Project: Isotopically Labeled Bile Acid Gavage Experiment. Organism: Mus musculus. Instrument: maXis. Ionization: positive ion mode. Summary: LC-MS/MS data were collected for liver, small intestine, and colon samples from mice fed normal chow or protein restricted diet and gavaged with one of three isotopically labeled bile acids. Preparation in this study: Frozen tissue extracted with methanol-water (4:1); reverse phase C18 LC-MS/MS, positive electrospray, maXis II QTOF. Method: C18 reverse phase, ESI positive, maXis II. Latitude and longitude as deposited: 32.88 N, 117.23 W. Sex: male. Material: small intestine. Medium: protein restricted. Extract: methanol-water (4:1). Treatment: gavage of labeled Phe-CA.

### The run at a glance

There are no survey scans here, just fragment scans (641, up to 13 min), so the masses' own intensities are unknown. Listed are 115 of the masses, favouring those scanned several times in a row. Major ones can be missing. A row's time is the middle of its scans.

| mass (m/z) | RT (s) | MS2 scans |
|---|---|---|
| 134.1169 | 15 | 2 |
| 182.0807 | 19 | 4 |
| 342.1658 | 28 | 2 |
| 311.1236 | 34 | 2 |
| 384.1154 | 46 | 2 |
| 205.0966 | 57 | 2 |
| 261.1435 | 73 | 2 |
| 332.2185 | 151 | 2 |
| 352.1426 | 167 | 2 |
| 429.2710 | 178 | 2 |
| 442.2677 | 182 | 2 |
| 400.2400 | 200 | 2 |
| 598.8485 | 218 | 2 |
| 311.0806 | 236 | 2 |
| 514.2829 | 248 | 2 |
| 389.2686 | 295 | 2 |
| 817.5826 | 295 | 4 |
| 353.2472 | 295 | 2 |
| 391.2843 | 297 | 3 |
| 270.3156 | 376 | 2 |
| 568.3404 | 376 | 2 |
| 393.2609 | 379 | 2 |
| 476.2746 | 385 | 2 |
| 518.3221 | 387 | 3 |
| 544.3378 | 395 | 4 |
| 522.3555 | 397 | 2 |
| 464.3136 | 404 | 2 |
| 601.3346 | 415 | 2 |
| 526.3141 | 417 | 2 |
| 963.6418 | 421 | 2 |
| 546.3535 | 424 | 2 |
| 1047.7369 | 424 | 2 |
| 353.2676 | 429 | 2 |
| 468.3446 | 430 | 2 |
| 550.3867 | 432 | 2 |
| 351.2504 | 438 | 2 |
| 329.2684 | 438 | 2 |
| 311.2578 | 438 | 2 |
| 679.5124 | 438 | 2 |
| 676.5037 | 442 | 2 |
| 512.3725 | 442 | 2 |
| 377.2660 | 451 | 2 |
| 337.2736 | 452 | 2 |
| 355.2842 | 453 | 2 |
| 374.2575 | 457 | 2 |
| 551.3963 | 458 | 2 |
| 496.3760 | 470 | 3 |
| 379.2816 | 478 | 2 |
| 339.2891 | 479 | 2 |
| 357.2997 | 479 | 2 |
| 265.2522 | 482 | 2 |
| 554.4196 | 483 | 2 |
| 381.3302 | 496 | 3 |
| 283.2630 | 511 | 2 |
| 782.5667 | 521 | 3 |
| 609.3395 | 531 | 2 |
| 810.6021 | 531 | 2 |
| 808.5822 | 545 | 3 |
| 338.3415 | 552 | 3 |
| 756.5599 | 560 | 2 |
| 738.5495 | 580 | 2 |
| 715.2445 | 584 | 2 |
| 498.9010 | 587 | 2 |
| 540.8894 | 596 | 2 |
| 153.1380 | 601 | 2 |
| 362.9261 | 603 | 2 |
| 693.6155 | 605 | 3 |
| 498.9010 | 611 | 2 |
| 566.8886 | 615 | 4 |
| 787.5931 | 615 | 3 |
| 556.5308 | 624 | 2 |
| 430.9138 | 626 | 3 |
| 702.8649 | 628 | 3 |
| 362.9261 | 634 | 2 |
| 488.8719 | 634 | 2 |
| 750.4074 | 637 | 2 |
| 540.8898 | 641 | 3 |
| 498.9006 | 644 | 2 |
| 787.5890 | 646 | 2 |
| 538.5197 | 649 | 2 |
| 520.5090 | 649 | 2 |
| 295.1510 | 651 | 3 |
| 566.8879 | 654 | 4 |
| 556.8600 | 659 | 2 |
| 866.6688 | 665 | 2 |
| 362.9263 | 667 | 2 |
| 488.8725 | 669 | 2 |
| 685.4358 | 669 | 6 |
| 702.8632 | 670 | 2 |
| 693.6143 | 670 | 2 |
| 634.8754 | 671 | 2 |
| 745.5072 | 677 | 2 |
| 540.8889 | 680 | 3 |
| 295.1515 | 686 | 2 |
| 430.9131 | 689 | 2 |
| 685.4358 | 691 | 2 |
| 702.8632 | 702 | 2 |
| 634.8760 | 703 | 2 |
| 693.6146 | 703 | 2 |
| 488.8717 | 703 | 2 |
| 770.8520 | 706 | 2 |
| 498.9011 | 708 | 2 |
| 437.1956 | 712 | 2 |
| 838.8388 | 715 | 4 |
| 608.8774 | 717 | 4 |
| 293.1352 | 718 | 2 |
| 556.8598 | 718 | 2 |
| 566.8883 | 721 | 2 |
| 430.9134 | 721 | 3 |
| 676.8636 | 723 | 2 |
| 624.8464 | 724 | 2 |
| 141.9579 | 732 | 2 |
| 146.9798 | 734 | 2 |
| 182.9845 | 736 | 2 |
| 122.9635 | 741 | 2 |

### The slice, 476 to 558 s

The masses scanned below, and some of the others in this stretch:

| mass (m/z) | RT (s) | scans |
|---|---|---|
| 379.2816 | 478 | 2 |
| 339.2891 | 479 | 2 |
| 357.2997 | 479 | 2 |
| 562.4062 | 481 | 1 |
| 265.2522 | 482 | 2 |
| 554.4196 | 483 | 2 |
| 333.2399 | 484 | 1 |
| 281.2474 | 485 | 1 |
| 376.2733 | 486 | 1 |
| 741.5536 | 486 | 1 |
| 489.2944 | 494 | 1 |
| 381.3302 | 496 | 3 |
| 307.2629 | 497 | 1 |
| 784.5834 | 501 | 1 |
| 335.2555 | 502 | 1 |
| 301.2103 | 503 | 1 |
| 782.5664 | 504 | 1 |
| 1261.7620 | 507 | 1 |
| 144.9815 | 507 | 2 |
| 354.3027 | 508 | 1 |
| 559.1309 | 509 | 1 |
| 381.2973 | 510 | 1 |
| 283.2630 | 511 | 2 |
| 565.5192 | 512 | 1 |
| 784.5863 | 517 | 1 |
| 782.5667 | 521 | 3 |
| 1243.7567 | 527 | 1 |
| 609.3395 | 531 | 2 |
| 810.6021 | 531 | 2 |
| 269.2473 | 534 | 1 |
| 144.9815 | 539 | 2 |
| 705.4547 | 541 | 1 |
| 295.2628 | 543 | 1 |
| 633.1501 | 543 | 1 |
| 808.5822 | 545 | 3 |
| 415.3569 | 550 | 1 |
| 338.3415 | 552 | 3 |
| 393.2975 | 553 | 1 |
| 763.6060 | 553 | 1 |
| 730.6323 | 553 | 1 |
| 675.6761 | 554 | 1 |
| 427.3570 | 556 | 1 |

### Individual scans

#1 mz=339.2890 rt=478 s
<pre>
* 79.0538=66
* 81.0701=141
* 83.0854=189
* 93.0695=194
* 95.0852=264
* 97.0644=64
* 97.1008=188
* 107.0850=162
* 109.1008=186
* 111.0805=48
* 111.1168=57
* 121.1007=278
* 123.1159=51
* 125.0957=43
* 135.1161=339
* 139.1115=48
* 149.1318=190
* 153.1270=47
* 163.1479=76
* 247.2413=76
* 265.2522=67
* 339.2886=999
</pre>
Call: Composition C21H39O3+; not identified further.

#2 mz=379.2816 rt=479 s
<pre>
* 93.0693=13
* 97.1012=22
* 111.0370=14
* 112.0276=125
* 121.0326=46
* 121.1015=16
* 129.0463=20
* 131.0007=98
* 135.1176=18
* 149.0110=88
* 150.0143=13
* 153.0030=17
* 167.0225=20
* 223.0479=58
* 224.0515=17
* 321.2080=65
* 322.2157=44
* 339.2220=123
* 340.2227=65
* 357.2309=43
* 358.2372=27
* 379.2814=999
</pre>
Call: Composition C21H40NaO4+; not identified further. This ion alone may not settle the call.

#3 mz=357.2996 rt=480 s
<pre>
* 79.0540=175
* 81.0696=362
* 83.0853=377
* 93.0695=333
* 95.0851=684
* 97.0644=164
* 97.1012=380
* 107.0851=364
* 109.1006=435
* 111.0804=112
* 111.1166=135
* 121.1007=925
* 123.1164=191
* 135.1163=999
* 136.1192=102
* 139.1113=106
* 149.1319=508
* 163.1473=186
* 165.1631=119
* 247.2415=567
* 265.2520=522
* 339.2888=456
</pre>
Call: Assigned ions: 135.1163 C10H15+, 121.1007 C9H13+, 95.0851 C7H11+. Lipid MG 18:1 (C21H40O4, [M+H]+), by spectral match.

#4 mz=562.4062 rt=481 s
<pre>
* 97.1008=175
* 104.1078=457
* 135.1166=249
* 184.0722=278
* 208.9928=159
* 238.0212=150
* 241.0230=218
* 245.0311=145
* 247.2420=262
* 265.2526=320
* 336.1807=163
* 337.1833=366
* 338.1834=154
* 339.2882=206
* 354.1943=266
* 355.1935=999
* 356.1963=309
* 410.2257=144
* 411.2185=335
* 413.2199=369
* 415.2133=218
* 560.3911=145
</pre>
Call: By mass alone: 135.1166 C10H15+, 97.1008 C7H13+. No confident formula. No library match.

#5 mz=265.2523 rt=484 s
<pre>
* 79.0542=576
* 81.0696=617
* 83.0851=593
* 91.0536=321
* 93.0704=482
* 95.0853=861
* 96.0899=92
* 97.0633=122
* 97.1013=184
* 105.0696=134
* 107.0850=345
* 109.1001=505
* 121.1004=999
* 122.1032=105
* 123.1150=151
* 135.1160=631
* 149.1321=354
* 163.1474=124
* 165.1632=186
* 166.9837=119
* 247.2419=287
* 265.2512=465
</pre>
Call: Assigned ions: 135.1160 C10H15+, 121.1004 C9H13+, 95.0853 C7H11+, 83.0851 C6H11+, 81.0696 C6H9+, 79.0542 C6H7+. Composition C18H33O+; not identified further.

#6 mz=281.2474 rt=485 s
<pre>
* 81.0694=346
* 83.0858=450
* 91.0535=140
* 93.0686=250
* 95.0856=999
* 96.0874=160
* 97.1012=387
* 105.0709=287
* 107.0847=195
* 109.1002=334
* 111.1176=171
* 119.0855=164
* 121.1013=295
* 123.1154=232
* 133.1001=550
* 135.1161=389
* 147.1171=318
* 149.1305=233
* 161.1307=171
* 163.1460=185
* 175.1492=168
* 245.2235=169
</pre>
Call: Fragments: 133.1001 C10H13+, 95.0856 C7H11+. Tentatively the lipid FA 18:1;O (C18H34O3, [M+H-H2O]+).

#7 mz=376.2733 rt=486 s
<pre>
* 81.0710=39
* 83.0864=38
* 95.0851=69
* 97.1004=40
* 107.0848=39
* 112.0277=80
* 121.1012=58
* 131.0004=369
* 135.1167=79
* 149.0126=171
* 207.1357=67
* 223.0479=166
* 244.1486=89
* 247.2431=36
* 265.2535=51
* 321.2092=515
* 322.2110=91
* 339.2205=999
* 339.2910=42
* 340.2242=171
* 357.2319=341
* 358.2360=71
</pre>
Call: By mass alone: 135.1167 C10H15+, 121.1012 C9H13+, 95.0851 C7H11+. No confident formula. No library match.

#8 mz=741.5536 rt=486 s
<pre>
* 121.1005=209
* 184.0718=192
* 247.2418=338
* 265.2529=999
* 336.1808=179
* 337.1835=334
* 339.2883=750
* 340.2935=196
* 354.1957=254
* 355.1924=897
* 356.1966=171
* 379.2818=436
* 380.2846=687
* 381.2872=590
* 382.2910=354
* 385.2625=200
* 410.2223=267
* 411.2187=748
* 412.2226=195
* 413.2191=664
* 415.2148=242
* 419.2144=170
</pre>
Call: By mass alone: 121.1005 C9H13+. No confident formula. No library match.

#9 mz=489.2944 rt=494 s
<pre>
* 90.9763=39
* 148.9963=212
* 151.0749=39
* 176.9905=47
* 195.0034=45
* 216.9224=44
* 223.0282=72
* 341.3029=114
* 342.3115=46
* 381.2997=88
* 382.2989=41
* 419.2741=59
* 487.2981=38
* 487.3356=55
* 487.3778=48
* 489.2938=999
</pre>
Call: Likely formula C23H47O7P ([M+Na]+, ion C23H47NaO7P+).
Possible structures for C23H47O7P [M+Na]+ (probability):
- CCCCCCCCCCCCCCCCCC(=O)OCC(O)COP(=O)(O)OCC (in silico), p=0.14
- CCCCCCCCCCCCCCCCCC(=O)OCC(O)COP(=O)(OC)OC (in silico), p=0.06
- something else, p=0.80

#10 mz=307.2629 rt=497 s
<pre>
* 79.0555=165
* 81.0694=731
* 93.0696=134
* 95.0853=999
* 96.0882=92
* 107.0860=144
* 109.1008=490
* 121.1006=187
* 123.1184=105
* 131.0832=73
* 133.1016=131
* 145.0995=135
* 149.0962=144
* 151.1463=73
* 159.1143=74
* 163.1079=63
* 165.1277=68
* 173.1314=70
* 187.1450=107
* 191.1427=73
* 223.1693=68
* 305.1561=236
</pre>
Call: Likely formula C20H34O2 ([M+H]+, ion C20H35O2+).

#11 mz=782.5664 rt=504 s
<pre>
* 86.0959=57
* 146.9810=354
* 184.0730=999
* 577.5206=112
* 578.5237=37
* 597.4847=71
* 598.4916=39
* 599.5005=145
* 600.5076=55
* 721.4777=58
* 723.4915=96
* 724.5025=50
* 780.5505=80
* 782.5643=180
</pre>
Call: Assigned product ions: 723.4915 C39H73NaO8P+, 146.9810 C2H5NaO4P+, 86.0959 C5H12N+. Composition C42H82NNaO8P+; not identified further. Likely class: Glycerophospholipids.

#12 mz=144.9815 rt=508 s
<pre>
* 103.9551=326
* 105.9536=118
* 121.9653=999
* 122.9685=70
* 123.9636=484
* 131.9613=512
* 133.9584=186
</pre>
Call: Reads as inorganic or metal-containing ion.

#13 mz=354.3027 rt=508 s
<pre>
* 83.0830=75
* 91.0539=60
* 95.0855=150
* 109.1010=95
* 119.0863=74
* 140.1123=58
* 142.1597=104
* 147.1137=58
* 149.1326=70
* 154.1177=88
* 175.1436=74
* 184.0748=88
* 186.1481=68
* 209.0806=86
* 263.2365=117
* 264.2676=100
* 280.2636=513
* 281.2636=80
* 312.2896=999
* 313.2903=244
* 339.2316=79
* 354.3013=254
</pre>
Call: By mass alone: 149.1326 C11H17+, 109.1010 C8H13+, 95.0855 C7H11+, 91.0539 C7H7+. No confident formula. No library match.

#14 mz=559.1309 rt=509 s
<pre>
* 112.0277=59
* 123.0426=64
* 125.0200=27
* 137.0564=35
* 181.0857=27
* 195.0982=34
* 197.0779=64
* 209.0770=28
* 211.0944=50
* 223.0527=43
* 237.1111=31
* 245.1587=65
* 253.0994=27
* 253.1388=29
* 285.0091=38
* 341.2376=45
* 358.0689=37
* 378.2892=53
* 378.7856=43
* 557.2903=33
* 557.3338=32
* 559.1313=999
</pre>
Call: Ion formula probably C25H27N4O7S2+. A better scan would help confirm this.
Possible structures for C25H26N4O7S2 [M+H]+ (probability):
- COc1cccc(C=NNC(=O)C2CN(S(=O)(=O)c3ccccc3)CCN2S(=O)(=O)c2ccccc2)c1O, p=0.25
- something else, p=0.75

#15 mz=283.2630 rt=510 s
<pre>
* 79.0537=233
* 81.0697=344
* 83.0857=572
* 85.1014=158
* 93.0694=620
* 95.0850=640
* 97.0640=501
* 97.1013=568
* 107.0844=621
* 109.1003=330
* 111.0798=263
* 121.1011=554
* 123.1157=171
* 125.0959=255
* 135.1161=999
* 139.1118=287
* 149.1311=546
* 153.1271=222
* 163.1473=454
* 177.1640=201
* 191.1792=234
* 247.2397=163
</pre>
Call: Likely formula C18H34O2 ([M+H]+, ion C18H35O2+). Likely class: Fatty Acyls.

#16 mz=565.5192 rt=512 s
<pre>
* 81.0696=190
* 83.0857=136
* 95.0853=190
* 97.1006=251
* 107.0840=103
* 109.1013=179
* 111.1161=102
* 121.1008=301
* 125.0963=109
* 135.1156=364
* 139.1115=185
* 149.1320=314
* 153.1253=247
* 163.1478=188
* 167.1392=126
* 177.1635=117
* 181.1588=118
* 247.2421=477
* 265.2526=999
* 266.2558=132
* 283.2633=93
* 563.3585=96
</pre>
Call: Elutes with scan 15, and together they fit one molecule, C18H34O2, as [M+H]+ there and [2M+H]+ here. That would make the ion C36H69O4+.

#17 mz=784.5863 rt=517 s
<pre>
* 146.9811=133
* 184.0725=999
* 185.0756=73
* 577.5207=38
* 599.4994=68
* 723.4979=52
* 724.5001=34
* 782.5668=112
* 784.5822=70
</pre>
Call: Likely formula C44H82NO8P ([M+H]+, ion C44H83NO8P+). Likely class: Glycerophospholipids.

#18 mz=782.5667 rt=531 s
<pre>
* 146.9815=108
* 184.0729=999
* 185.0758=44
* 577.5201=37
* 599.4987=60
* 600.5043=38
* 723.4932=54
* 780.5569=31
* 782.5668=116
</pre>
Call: [M+Na]+ of PC 34:1, C42H82NO8P; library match, given at the level the spectrum supports. Class: phosphatidylcholine.

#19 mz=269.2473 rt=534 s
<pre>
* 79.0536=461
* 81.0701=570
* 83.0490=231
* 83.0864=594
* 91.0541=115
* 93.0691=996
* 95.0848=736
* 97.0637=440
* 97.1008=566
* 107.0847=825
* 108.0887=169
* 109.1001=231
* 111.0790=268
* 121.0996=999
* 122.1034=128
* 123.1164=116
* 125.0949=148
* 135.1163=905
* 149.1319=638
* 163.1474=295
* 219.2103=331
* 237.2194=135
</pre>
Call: Mass differences fit CH4O to 237.2194. Assigned product ions: 135.1163 C10H15+, 107.0847 C8H11+, 97.1008 C7H13+, 95.0848 C7H11+, 93.0691 C7H9+, 81.0701 C6H9+. Composition C17H33O2+; not identified further.

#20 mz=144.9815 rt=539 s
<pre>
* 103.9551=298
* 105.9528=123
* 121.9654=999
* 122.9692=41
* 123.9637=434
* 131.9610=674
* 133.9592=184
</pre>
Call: Reads as inorganic or metal-containing ion.

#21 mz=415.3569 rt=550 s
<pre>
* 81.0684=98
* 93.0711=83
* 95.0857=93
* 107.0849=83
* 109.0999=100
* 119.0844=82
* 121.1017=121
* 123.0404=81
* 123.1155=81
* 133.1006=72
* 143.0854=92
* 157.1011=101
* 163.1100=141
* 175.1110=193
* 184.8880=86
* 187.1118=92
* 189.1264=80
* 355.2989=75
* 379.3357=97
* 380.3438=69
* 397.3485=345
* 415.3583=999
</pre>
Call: Mass differences fit 2 H2O to 379.3357. By mass alone: 157.1011 C12H13+, 143.0854 C11H11+, 133.1006 C10H13+, 107.0849 C8H11+, 95.0857 C7H11+. No confident formula. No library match.

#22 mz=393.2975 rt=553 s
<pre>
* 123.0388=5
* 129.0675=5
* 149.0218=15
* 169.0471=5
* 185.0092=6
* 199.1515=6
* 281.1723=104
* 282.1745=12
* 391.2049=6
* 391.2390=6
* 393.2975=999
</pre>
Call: [M+Na]+ of C22H42O4; best candidate, uncertain: Di(2-ethylhexyl) adipate, CCCCC(CC)COC(=O)CCCCC(=O)OCC(CC)CCCC. Likely class: Fatty Acyls. A better scan would help confirm this.
Possible structures for C22H42O4 [M+Na]+ (probability):
- Di(2-ethylhexyl) adipate, CCCCC(CC)COC(=O)CCCCC(=O)OCC(CC)CCCC, p=0.52
- Dioctyl adipate, CCCCCCCCOC(=O)CCCCC(=O)OCCCCCCCC, p=0.03
- something else, p=0.45

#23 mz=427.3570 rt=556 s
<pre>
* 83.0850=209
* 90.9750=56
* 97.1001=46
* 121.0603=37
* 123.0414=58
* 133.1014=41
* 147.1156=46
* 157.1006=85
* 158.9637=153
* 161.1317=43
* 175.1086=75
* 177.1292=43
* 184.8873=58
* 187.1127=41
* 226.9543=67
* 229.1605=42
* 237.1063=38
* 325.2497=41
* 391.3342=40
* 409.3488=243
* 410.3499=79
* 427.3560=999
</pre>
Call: Mass differences fit 2 H2O to 391.3342. Ion formula probably C29H47O2+.

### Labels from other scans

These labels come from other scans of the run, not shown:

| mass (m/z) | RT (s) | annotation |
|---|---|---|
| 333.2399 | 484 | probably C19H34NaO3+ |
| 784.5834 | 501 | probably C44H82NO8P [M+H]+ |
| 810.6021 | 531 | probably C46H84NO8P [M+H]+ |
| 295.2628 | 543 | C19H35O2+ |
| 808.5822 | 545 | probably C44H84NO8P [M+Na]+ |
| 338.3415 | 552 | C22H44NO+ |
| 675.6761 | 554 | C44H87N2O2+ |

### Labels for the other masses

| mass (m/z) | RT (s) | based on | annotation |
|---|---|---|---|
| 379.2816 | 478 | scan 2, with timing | probably [M+Na]+ of the molecule that gives 357.2997 (putatively MG 18:1) |
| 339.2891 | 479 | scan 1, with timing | probably [M+H-H2O]+ of the molecule that gives 357.2997 (putatively MG 18:1) |
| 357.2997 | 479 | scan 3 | putatively MG 18:1, C21H40O4 [M+H]+ |
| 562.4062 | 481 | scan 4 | unknown |
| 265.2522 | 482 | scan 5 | C18H33O+ |
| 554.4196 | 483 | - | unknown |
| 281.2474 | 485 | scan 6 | tentatively FA 18:1;O, C18H34O3 [M+H-H2O]+ |
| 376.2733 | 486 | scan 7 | unknown |
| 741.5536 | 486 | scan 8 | unknown |
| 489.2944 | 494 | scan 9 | probably C23H47O7P [M+Na]+ |
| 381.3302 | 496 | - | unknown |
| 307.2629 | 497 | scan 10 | probably C20H34O2 [M+H]+ |
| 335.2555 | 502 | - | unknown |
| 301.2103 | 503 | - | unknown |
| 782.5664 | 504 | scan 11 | C42H82NNaO8P+ |
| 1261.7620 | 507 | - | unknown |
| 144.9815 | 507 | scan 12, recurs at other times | probably an inorganic or metal-containing ion (perhaps background, or a peak's tail) |
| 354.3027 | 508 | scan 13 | unknown |
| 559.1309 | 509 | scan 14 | tentatively C25H27N4O7S2+ |
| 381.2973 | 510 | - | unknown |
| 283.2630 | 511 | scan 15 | probably C18H34O2 [M+H]+ |
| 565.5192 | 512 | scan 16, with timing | probably [2M+H]+ of the molecule that gives 283.2630 (C18H34O2) |
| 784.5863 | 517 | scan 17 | probably C44H82NO8P [M+H]+ |
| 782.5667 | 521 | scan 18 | putatively PC 34:1, C42H82NO8P [M+Na]+ |
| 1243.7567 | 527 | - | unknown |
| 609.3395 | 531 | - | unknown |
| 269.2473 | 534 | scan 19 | C17H33O2+ |
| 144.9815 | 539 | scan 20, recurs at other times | probably an inorganic or metal-containing ion (perhaps background, or a peak's tail) |
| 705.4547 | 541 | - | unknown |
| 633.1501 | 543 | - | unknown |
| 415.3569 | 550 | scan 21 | unknown |
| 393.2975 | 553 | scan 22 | tentatively Di(2-ethylhexyl) adipate, C22H42O4 [M+Na]+, usually a lab contaminant |
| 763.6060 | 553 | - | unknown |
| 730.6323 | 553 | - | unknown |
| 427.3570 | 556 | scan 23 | tentatively C29H47O2+ |

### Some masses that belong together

- At 479 s, 3 masses probably come from one molecule, putatively MG 18:1 (C21H40O4): 357.2997 [M+H]+, 379.2816 [M+Na]+ and 339.2891 [M+H-H2O]+.
- At 511 s, 2 masses probably come from one molecule, C18H34O2: 283.2630 [M+H]+ and 565.5192 [2M+H]+.